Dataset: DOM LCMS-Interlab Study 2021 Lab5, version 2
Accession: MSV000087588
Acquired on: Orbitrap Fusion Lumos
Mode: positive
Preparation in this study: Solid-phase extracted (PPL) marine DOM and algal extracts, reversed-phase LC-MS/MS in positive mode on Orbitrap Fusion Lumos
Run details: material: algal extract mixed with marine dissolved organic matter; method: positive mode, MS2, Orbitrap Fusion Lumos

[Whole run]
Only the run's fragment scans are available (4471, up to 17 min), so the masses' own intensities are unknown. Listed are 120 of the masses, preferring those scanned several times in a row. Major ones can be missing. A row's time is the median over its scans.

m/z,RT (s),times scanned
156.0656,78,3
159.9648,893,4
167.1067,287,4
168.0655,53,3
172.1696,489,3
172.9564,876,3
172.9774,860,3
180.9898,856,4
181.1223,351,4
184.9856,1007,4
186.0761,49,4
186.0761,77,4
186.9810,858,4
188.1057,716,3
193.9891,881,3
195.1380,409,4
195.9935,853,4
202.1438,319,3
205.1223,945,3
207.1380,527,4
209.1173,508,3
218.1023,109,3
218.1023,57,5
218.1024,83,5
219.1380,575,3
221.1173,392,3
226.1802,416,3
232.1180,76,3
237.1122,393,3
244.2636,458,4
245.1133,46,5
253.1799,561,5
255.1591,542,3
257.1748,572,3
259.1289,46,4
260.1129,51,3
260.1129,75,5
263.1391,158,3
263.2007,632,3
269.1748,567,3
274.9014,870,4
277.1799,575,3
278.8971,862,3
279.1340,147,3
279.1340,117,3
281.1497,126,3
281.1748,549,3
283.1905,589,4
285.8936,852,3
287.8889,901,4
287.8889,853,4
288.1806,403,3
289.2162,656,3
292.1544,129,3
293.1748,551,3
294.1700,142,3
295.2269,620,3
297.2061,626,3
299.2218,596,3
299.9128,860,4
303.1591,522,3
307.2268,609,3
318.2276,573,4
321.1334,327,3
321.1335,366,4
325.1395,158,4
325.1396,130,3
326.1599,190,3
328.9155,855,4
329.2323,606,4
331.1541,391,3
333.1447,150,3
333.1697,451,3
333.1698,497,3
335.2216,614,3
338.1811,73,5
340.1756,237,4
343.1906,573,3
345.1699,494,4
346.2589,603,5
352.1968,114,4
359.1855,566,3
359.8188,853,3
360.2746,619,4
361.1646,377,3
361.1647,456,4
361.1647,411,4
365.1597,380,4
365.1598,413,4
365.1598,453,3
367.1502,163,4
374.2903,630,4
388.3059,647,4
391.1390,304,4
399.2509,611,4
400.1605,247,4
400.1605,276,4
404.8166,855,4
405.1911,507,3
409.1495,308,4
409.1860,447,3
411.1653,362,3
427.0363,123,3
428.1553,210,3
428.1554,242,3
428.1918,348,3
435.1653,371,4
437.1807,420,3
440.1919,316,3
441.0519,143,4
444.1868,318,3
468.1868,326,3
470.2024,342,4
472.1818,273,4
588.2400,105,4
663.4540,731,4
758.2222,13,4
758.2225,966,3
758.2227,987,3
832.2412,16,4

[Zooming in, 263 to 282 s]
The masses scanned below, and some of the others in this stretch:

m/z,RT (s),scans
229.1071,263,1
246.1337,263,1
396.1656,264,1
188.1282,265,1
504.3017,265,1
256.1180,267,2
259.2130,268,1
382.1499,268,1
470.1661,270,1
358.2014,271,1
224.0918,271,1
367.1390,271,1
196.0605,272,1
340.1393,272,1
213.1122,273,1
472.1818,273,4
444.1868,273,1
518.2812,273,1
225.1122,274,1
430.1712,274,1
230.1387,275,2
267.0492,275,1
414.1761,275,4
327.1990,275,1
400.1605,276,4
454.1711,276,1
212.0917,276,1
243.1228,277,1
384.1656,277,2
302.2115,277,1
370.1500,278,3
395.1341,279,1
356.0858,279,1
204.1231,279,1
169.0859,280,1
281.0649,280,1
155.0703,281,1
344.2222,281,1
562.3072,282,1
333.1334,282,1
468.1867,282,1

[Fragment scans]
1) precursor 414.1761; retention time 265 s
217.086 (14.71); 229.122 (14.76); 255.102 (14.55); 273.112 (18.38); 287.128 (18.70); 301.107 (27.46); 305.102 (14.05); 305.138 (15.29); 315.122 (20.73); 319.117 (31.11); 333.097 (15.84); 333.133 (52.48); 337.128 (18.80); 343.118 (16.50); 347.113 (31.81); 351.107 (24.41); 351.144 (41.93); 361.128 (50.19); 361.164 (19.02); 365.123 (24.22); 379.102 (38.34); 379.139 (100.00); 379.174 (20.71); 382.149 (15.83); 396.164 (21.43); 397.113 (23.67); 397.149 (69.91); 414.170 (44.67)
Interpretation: Ion formula C19H28NO9+; adduct and structure open. Estimated probability 1.00.
Peaks:
  397.149 C19H25O9+ loss of NH3
  396.164 C19H26NO8+ loss of H2O
  382.149 C18H24NO8+ loss of CH4O
  379.139 C19H23O8+ loss of H2O + NH3
  365.123 C18H21O8+
  361.128 C19H21O7+ loss of 2 H2O + NH3
  351.144 C18H23O7+ loss of CH5NO2
  351.107 C17H19O8+
  347.113 C18H19O7+
  343.118 C19H19O6+
  337.128 C17H21O7+ loss of C2H7NO2
  333.133 C18H21O6+
  333.097 C17H17O7+
  319.117 C17H19O6+
  315.122 C18H19O5+
  305.138 C17H21O5+
  305.102 C16H17O6+
  301.107 C17H17O5+
  287.128 C17H19O4+
  273.112 C16H17O4+
  255.102 C16H15O3+
  229.122 C15H17O2+
  217.086 C13H13O3+

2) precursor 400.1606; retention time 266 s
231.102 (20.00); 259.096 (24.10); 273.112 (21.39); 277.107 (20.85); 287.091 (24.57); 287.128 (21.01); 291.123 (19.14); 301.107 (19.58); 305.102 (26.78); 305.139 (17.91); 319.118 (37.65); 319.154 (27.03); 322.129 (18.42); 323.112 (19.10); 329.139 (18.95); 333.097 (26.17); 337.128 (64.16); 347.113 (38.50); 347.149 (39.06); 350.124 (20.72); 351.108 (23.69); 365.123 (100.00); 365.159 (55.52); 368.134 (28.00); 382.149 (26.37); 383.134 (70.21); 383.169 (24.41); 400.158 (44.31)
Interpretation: Ion formula C18H26NO9+; adduct and structure open. Estimated probability 1.00.
Peaks:
  400.158 C18H26NO9+ precursor
  383.134 C18H23O9+ loss of NH3
  382.149 C18H24NO8+ loss of H2O
  368.134 C17H22NO8+ loss of CH4O
  365.123 C18H21O8+ loss of H2O + NH3
  351.108 C17H19O8+
  350.124 C17H20NO7+
  347.113 C18H19O7+ loss of 2 H2O + NH3
  337.128 C17H21O7+ loss of CH5NO2
  333.097 C17H17O7+
  323.112 C16H19O7+ loss of C2H7NO2
  319.118 C17H19O6+
  305.139 C17H21O5+ loss of CH5NO4
  305.102 C16H17O6+
  301.107 C17H17O5+
  291.123 C16H19O5+
  287.128 C17H19O4+
  287.091 C16H15O5+
  277.107 C15H17O5+
  273.112 C16H17O4+
  259.096 C15H15O4+
  231.102 C14H15O3+

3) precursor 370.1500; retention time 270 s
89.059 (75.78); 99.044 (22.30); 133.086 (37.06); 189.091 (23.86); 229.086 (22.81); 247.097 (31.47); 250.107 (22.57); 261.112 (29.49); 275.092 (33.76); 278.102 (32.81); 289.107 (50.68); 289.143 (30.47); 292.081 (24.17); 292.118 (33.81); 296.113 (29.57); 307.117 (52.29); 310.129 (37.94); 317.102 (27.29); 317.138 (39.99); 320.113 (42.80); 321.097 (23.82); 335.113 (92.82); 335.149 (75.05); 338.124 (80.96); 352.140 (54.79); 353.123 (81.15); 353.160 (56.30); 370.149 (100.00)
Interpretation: Ion formula C17H24NO8+; adduct and structure open. Estimated probability 0.97.
Peaks:
  370.149 C17H24NO8+ precursor
  353.123 C17H21O8+ loss of NH3
  338.124 C16H20NO7+ loss of CH4O
  335.113 C17H19O7+ loss of H2O + NH3
  321.097 C16H17O7+
  320.113 C16H18NO6+
  317.102 C17H17O6+ loss of 2 H2O + NH3
  310.129 C15H20NO6+ loss of C2H4O2
  307.117 C16H19O6+ loss of CH5NO2
  296.113 C14H18NO6+ loss of C3H6O2
  292.118 C15H18NO5+ loss of C2H6O3
  292.081 C14H14NO6+
  289.107 C16H17O5+
  278.102 C14H16NO5+ loss of C3H8O3
  275.092 C15H15O5+
  261.112 C15H17O4+
  250.107 C13H16NO4+
  247.097 C14H15O4+
  229.086 C14H13O3+
  189.091 C12H13O2+
  133.086 C6H13O3+
  99.044 C5H7O2+
  89.059 C4H9O2+

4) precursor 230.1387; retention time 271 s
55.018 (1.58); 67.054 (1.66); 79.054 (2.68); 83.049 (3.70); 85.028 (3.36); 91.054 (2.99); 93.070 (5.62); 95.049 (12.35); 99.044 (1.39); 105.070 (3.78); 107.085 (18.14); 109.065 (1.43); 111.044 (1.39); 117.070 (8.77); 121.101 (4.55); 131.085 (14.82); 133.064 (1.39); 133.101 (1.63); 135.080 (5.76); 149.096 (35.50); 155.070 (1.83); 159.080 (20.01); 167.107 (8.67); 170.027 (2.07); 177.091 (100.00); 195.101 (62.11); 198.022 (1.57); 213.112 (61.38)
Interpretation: Ion C11H20NO4+, likely [M+NH4]+ of C11H16O4; structure open. Estimated probability 0.97.
Peaks:
  213.112 C11H17O4+ loss of NH3
  195.101 C11H15O3+ loss of H2O + NH3
  177.091 C11H13O2+ loss of 2 H2O + NH3
  167.107 C10H15O2+ loss of CH5NO2
  159.080 C11H11O+
  149.096 C10H13O+
  135.080 C9H11O+
  131.085 C10H11+
  121.101 C9H13+
  117.070 C9H9+
  107.085 C8H11+
  95.049 C6H7O+
  93.070 C7H9+

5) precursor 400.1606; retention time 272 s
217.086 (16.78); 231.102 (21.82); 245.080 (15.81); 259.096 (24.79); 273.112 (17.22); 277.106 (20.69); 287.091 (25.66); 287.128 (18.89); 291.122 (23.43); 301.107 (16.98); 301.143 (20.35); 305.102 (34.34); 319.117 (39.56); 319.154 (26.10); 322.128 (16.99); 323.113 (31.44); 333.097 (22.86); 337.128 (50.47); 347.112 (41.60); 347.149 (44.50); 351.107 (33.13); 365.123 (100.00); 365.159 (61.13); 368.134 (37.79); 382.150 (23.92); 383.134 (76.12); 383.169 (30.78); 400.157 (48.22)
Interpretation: Ion formula C18H26NO9+; adduct and structure open. Estimated probability 1.00.
Peaks:
  400.157 C18H26NO9+ precursor
  383.134 C18H23O9+ loss of NH3
  382.150 C18H24NO8+ loss of H2O
  368.134 C17H22NO8+ loss of CH4O
  365.123 C18H21O8+ loss of H2O + NH3
  351.107 C17H19O8+
  347.112 C18H19O7+ loss of 2 H2O + NH3
  337.128 C17H21O7+ loss of CH5NO2
  333.097 C17H17O7+
  323.113 C16H19O7+ loss of C2H7NO2
  322.128 C16H20NO6+ loss of C2H6O3
  319.117 C17H19O6+
  305.102 C16H17O6+
  301.107 C17H17O5+
  291.122 C16H19O5+
  287.128 C17H19O4+
  287.091 C16H15O5+
  277.106 C15H17O5+
  273.112 C16H17O4+
  259.096 C15H15O4+
  231.102 C14H15O3+
  217.086 C13H13O3+

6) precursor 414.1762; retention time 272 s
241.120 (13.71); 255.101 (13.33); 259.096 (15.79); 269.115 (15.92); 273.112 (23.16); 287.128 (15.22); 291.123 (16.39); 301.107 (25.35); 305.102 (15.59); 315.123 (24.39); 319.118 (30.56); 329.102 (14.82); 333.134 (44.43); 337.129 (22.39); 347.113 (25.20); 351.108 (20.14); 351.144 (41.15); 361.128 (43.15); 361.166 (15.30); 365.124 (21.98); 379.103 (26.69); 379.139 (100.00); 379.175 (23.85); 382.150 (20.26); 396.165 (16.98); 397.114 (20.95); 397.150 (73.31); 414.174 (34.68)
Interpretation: Ion formula C19H28NO9+; adduct and structure open. Estimated probability 1.00.
Peaks:
  414.174 C19H28NO9+ precursor
  397.150 C19H25O9+ loss of NH3
  396.165 C19H26NO8+ loss of H2O
  382.150 C18H24NO8+ loss of CH4O
  379.139 C19H23O8+ loss of H2O + NH3
  365.124 C18H21O8+
  361.128 C19H21O7+ loss of 2 H2O + NH3
  351.144 C18H23O7+ loss of CH5NO2
  351.108 C17H19O8+
  347.113 C18H19O7+
  337.129 C17H21O7+ loss of C2H7NO2
  333.134 C18H21O6+
  329.102 C18H17O6+
  319.118 C17H19O6+
  315.123 C18H19O5+
  305.102 C16H17O6+
  301.107 C17H17O5+
  291.123 C16H19O5+
  287.128 C17H19O4+
  273.112 C16H17O4+
  255.101 C16H15O3+

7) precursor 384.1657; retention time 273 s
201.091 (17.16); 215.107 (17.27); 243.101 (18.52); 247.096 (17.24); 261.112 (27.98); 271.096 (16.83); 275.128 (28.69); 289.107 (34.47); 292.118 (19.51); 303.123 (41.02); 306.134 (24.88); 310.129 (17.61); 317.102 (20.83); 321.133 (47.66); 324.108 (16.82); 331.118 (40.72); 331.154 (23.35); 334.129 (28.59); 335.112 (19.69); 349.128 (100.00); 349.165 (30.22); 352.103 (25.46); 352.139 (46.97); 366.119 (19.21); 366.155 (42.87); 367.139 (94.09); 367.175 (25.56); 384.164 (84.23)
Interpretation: Ion formula C18H26NO8+; adduct and structure open. Estimated probability 1.00.
Peaks:
  384.164 C18H26NO8+ precursor
  367.139 C18H23O8+ loss of NH3
  366.155 C18H24NO7+ loss of H2O
  352.139 C17H22NO7+ loss of CH4O
  349.128 C18H21O7+ loss of H2O + NH3
  335.112 C17H19O7+
  331.118 C18H19O6+ loss of 2 H2O + NH3
  324.108 C15H18NO7+ loss of C3H8O
  321.133 C17H21O6+ loss of CH5NO2
  317.102 C17H17O6+
  310.129 C15H20NO6+ loss of C3H6O2
  306.134 C16H20NO5+ loss of C2H6O3
  303.123 C17H19O5+
  292.118 C15H18NO5+ loss of C3H8O3
  289.107 C16H17O5+
  275.128 C16H19O4+
  271.096 C16H15O4+
  261.112 C15H17O4+
  247.096 C14H15O4+
  243.101 C15H15O3+
  215.107 C14H15O2+
  201.091 C13H13O2+

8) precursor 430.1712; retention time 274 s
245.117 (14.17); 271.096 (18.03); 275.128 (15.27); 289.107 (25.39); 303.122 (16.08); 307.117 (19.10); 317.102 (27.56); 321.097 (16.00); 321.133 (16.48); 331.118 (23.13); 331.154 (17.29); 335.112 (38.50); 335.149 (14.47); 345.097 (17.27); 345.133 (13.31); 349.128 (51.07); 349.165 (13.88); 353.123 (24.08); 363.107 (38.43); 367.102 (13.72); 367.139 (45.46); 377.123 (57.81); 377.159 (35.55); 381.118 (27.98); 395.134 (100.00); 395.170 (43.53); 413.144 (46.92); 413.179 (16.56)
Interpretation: Ion C19H28NO10+, likely [M+NH4]+ of C19H24O10; structure open. Estimated probability 0.97.
Peaks:
  413.144 C19H25O10+ loss of NH3
  395.134 C19H23O9+ loss of H2O + NH3
  381.118 C18H21O9+
  377.123 C19H21O8+ loss of 2 H2O + NH3
  367.139 C18H23O8+ loss of CH5NO2
  367.102 C17H19O9+
  363.107 C18H19O8+
  353.123 C17H21O8+ loss of C2H7NO2
  349.128 C18H21O7+
  345.097 C18H17O7+
  335.149 C18H23O6+ loss of CH5NO4
  335.112 C17H19O7+
  331.118 C18H19O6+
  321.133 C17H21O6+
  321.097 C16H17O7+
  317.102 C17H17O6+
  307.117 C16H19O6+
  303.122 C17H19O5+
  289.107 C16H17O5+
  275.128 C16H19O4+
  271.096 C16H15O4+
  245.117 C15H17O3+

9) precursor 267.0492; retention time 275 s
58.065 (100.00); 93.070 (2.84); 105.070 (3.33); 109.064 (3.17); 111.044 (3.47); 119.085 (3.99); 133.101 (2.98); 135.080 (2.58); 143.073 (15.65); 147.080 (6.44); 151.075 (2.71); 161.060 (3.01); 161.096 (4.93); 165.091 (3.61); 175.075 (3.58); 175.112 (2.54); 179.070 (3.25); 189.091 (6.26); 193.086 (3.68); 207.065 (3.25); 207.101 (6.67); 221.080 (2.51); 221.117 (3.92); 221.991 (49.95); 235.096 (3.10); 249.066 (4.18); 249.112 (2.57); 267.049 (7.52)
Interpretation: Tentatively 5-Bromo-DMT, CN(C)CCc1c[nH]c2ccc(Br)cc12 or a related isomer (C12H15BrN2, [M+H]+). Estimated probability 0.51.
Peaks:
  267.049 C12H16BrN2+ precursor
  221.991 C10H9BrN+ loss of C2H7N
  143.073 C10H9N+•
  58.065 C3H8N+
Ranked candidates for C12H15BrN2 [M+H]+:
  5-Bromo-DMT, CN(C)CCc1c[nH]c2ccc(Br)cc12 0.35
  2-(6-bromo-1H-indol-3-yl)-N,N-dimethylethanamine, CN(C)CCc1c[nH]c2cc(Br)ccc12 0.05
  none of these 0.60

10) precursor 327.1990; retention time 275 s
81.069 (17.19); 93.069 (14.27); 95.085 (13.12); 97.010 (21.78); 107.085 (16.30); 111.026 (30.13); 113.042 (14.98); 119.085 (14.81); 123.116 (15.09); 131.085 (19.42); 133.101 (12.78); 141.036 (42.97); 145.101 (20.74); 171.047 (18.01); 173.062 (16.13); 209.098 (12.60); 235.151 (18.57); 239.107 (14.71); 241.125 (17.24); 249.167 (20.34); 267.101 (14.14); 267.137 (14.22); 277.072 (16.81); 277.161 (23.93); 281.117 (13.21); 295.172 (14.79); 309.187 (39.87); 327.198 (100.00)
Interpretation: Ion formula C18H31O3S+; adduct and structure open. Estimated probability 0.97.
Peaks:
  327.198 C18H31O3S+ precursor
  309.187 C18H29O2S+ loss of H2O
  295.172 C17H27O2S+ loss of CH4O
  277.161 C17H25OS+
  249.167 C16H25S+ loss of C2H6O3
  241.125 C13H21O2S+ loss of C5H10O
  235.151 C15H23S+ loss of C3H8O3
  209.098 C12H17OS+
  173.062 C8H13O2S+
  171.047 C8H11O2S+
  145.101 C11H13+
  141.036 C7H9OS+
  133.101 C10H13+
  131.085 C10H11+
  123.116 C9H15+
  119.085 C9H11+
  113.042 C6H9S+
  111.026 C6H7S+
  107.085 C8H11+
  97.010 C5H5S+
  95.085 C7H11+
  93.069 C7H9+
  81.069 C6H9+

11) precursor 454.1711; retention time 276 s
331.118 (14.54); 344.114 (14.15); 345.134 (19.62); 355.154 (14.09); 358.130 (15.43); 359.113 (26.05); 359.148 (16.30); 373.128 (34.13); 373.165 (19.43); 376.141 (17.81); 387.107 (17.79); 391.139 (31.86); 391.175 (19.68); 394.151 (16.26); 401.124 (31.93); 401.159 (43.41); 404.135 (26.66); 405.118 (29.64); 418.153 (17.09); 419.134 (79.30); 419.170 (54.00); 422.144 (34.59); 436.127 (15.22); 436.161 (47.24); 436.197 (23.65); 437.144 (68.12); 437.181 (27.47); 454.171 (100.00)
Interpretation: Ion formula C21H28NO10+; adduct and structure open. Estimated probability 0.92.
Peaks:
  454.171 C21H28NO10+ precursor
  437.144 C21H25O10+ loss of NH3
  422.144 C20H24NO9+ loss of CH4O
  419.134 C21H23O9+ loss of H2O + NH3
  405.118 C20H21O9+
  401.124 C21H21O8+ loss of 2 H2O + NH3
  387.107 C20H19O8+
  373.128 C20H21O7+
  359.148 C20H23O6+ loss of CH5NO4
  345.134 C19H21O6+
  331.118 C18H19O6+

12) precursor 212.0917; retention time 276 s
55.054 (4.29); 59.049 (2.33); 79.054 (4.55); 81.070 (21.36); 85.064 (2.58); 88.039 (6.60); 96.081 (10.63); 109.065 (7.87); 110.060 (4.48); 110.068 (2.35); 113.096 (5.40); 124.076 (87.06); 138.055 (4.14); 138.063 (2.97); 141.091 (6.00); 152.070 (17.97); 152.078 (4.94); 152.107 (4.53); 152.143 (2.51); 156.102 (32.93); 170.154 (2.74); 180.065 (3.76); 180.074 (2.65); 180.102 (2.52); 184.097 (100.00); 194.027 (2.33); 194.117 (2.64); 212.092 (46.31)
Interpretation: Ion formula C10H14NO4+; adduct and structure open. Estimated probability 0.99.
Peaks:
  212.092 C10H14NO4+ precursor
  184.097 C9H14NO3+ loss of CO
  156.102 C8H14NO2+ loss of C2O2
  152.070 C8H10NO2+ loss of C2H4O2
  141.091 C8H13O2+ loss of C2HNO2
  138.055 C7H8NO2+ loss of C3H6O2
  124.076 C7H10NO+ loss of C3H4O3
  113.096 C7H13O+ loss of C3HNO3
  110.060 C6H8NO+
  109.065 C7H9O+
  96.081 C6H10N+
  88.039 C3H6NO2+
  81.070 C6H9+
  79.054 C6H7+
  55.054 C4H7+

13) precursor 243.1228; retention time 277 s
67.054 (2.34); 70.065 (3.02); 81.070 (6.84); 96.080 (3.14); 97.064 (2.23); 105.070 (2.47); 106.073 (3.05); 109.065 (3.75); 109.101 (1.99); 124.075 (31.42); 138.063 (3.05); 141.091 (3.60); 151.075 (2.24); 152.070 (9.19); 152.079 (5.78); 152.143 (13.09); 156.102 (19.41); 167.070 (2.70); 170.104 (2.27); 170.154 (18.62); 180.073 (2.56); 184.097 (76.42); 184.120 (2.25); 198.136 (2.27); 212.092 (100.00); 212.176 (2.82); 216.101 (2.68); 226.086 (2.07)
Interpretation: Ion formula C12H19O5+; adduct and structure open. This scan alone may not settle the call. Much of the strong signal is not assigned to this ion.

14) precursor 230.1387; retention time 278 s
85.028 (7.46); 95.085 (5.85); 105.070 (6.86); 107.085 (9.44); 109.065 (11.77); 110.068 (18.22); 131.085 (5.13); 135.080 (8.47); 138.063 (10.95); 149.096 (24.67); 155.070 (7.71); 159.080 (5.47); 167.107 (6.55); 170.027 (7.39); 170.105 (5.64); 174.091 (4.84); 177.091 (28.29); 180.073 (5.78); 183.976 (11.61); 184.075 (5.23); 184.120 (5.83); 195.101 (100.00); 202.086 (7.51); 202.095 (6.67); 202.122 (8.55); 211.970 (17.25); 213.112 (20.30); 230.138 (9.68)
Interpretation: Ion C11H20NO4+, likely [M+NH4]+ of C11H16O4; structure open. Estimated probability 0.90.
Peaks:
  230.138 C11H20NO4+ precursor
  213.112 C11H17O4+ loss of NH3
  195.101 C11H15O3+ loss of H2O + NH3
  177.091 C11H13O2+ loss of 2 H2O + NH3
  167.107 C10H15O2+ loss of CH5NO2
  159.080 C11H11O+
  155.070 C8H11O3+ loss of C3H9NO
  149.096 C10H13O+
  135.080 C9H11O+
  131.085 C10H11+
  109.065 C7H9O+
  107.085 C8H11+
  105.070 C8H9+
  95.085 C7H11+
  85.028 C4H5O2+

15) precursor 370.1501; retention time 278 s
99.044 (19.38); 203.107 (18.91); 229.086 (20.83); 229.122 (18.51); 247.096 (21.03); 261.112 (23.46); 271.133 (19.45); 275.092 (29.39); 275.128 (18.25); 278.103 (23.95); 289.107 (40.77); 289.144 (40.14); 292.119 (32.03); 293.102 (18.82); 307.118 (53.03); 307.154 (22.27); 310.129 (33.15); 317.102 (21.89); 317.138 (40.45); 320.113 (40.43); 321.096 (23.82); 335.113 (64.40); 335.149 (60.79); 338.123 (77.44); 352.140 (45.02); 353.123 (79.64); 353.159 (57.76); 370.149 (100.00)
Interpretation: Ion formula C17H24NO8+; adduct and structure open. Estimated probability 0.99.
Peaks:
  370.149 C17H24NO8+ precursor
  353.123 C17H21O8+ loss of NH3
  338.123 C16H20NO7+ loss of CH4O
  335.113 C17H19O7+ loss of H2O + NH3
  321.096 C16H17O7+
  317.102 C17H17O6+ loss of 2 H2O + NH3
  310.129 C15H20NO6+ loss of C2H4O2
  307.118 C16H19O6+ loss of CH5NO2
  293.102 C15H17O6+ loss of C2H7NO2
  289.107 C16H17O5+
  278.103 C14H16NO5+ loss of C3H8O3
  275.128 C16H19O4+ loss of CH5NO4
  275.092 C15H15O5+
  261.112 C15H17O4+
  247.096 C14H15O4+
  229.122 C15H17O2+
  229.086 C14H13O3+
  203.107 C13H15O2+
  99.044 C5H7O2+

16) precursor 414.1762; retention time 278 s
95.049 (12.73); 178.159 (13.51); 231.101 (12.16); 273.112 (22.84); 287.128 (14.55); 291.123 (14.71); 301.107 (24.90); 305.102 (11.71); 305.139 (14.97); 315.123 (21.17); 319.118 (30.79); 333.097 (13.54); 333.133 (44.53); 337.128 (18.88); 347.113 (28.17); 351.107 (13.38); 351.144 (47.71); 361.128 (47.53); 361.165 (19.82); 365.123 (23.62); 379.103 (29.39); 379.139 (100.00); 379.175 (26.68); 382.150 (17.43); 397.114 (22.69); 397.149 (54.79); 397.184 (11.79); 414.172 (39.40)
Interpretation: Ion C19H28NO9+, likely [M+NH4]+ of C19H24O9; structure open. Estimated probability 0.94.
Peaks:
  414.172 C19H28NO9+ precursor
  397.149 C19H25O9+ loss of NH3
  382.150 C18H24NO8+ loss of CH4O
  379.139 C19H23O8+ loss of H2O + NH3
  365.123 C18H21O8+
  361.128 C19H21O7+ loss of 2 H2O + NH3
  351.144 C18H23O7+ loss of CH5NO2
  351.107 C17H19O8+
  347.113 C18H19O7+
  337.128 C17H21O7+ loss of C2H7NO2
  333.133 C18H21O6+
  333.097 C17H17O7+
  319.118 C17H19O6+
  315.123 C18H19O5+
  305.102 C16H17O6+
  301.107 C17H17O5+
  291.123 C16H19O5+
  287.128 C17H19O4+
  273.112 C16H17O4+
  231.101 C14H15O3+
  178.159 C12H20N+
  95.049 C6H7O+

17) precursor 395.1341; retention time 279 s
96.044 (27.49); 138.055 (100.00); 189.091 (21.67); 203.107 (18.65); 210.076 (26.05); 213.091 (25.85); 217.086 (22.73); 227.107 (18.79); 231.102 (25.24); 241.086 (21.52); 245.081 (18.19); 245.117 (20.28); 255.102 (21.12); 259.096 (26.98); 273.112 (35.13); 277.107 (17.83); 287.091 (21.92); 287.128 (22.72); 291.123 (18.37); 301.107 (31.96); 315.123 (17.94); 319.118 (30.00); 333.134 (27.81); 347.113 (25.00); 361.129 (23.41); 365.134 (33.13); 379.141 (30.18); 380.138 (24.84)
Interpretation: Ion C19H23O9+, likely [M+H]+ of C19H22O9; structure open. Estimated probability 0.82.
Peaks:
  333.134 C18H21O6+ loss of CH2O3
  319.118 C17H19O6+ loss of C2H4O3
  315.123 C18H19O5+ loss of CH4O4
  301.107 C17H17O5+ loss of C2H6O4
  291.123 C16H19O5+
  287.128 C17H19O4+
  287.091 C16H15O5+
  277.107 C15H17O5+
  273.112 C16H17O4+
  259.096 C15H15O4+
  255.102 C16H15O3+
  245.117 C15H17O3+
  245.081 C14H13O4+
  241.086 C15H13O3+
  231.102 C14H15O3+
  227.107 C15H15O2+
  217.086 C13H13O3+
  213.091 C14H13O2+
  203.107 C13H15O2+
  189.091 C12H13O2+

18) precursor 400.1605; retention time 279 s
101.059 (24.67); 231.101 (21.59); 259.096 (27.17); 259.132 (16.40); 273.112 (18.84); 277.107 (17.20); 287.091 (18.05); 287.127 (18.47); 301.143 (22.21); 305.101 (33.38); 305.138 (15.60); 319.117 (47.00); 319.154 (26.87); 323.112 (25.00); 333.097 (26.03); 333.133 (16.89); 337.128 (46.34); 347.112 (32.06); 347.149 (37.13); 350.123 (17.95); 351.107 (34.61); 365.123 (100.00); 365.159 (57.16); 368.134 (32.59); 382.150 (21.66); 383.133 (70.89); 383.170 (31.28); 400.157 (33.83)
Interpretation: Ion formula C18H26NO9+; adduct and structure open. Estimated probability 1.00.
Peaks:
  400.157 C18H26NO9+ precursor
  383.133 C18H23O9+ loss of NH3
  382.150 C18H24NO8+ loss of H2O
  368.134 C17H22NO8+ loss of CH4O
  365.123 C18H21O8+ loss of H2O + NH3
  351.107 C17H19O8+
  350.123 C17H20NO7+
  347.112 C18H19O7+ loss of 2 H2O + NH3
  337.128 C17H21O7+ loss of CH5NO2
  333.097 C17H17O7+
  323.112 C16H19O7+ loss of C2H7NO2
  319.117 C17H19O6+
  305.138 C17H21O5+ loss of CH5NO4
  305.101 C16H17O6+
  287.127 C17H19O4+
  287.091 C16H15O5+
  277.107 C15H17O5+
  273.112 C16H17O4+
  259.132 C16H19O3+
  259.096 C15H15O4+
  231.101 C14H15O3+
  101.059 C5H9O2+

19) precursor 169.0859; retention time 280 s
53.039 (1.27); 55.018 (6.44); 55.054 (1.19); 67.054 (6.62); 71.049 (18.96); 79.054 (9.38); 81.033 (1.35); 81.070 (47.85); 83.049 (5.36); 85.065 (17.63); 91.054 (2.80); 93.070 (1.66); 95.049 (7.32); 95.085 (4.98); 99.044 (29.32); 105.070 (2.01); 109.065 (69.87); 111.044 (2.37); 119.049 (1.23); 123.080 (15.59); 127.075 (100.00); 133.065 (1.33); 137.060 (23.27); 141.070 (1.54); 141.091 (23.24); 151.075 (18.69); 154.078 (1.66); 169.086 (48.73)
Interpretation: Ion C9H13O3+, likely [M+H]+ of C9H12O3; structure open. Estimated probability 0.90.
Peaks:
  169.086 C9H13O3+ precursor
  151.075 C9H11O2+ loss of H2O
  141.091 C8H13O2+ loss of CO
  137.060 C8H9O2+ loss of CH4O
  127.075 C7H11O2+ loss of C2H2O
  123.080 C8H11O+ loss of CH2O2
  109.065 C7H9O+ loss of C2H4O2
  99.044 C5H7O2+ loss of C4H6O
  95.085 C7H11+ loss of C2H2O3
  95.049 C6H7O+ loss of C3H6O2
  85.065 C5H9O+ loss of C4H4O2
  83.049 C5H7O+ loss of C4H6O2
  81.070 C6H9+ loss of C3H4O3
  79.054 C6H7+ loss of C3H6O3
  71.049 C4H7O+ loss of C5H6O2
  67.054 C5H7+
  55.018 C3H3O+
Ranked candidates for C9H12O3 [M+H]+:
  3-methyl-4,7-dioxooct-2-enal, CC(=O)CCC(=O)C(C)=CC=O 0.06
  3-acetyl-4-methylhex-3-ene-2,5-dione, CC(=O)C(C)=C(C(C)=O)C(C)=O 0.05
  4-acetylhept-3-ene-2,6-dione, CC(=O)C=C(CC(C)=O)C(C)=O 0.04
  CC(=O)C1=C(C)OC2OCCC12 0.04
  none of these 0.81

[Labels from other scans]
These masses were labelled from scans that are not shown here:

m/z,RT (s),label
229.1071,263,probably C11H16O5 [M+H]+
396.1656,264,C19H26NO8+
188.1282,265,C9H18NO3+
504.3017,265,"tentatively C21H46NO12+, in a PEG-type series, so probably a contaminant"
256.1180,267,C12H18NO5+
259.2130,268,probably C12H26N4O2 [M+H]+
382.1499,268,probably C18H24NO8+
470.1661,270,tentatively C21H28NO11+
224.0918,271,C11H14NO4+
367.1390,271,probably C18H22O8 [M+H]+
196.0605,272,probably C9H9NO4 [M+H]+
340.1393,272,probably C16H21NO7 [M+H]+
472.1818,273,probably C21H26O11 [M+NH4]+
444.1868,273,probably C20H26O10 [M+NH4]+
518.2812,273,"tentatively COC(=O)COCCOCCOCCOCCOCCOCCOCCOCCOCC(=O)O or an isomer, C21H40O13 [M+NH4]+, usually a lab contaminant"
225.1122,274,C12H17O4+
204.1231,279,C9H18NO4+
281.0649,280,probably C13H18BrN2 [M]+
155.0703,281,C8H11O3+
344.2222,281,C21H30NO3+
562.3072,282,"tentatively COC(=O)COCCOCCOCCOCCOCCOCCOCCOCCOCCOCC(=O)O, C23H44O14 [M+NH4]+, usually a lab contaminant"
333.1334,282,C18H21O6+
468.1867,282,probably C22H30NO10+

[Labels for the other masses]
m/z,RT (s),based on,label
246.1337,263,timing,probably [M+NH4]+ of the molecule that gives 229.1071 (C11H16O5)
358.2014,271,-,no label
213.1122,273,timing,probably [M+H]+ of the molecule that gives 230.1387 (C11H16O4)
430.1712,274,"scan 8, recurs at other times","probably C19H24O10 [M+NH4]+ (perhaps background, or a peak's tail)"
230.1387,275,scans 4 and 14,probably C11H16O4 [M+NH4]+
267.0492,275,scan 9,"tentatively 5-Bromo-DMT or an isomer, C12H15BrN2 [M+H]+"
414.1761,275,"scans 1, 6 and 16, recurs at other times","probably C19H24O9 [M+NH4]+ (perhaps background, or a peak's tail)"
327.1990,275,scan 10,C18H31O3S+
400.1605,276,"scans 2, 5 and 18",C18H26NO9+
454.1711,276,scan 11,C21H28NO10+
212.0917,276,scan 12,C10H14NO4+
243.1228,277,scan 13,probably C12H19O5+ (the spectrum may be mixed)
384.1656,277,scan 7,C18H26NO8+
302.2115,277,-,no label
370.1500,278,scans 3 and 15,C17H24NO8+
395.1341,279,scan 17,probably C19H22O9 [M+H]+
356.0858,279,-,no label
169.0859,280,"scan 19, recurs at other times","probably C9H12O3 [M+H]+ (perhaps background, or a peak's tail)"

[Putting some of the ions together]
- At 263 s, 2 masses probably come from one molecule, C11H16O5: 229.1071 [M+H]+ and 246.1337 [M+NH4]+.
- At 275 s, 2 masses probably come from one molecule, C11H16O4: 230.1387 [M+NH4]+ and 213.1122 [M+H]+.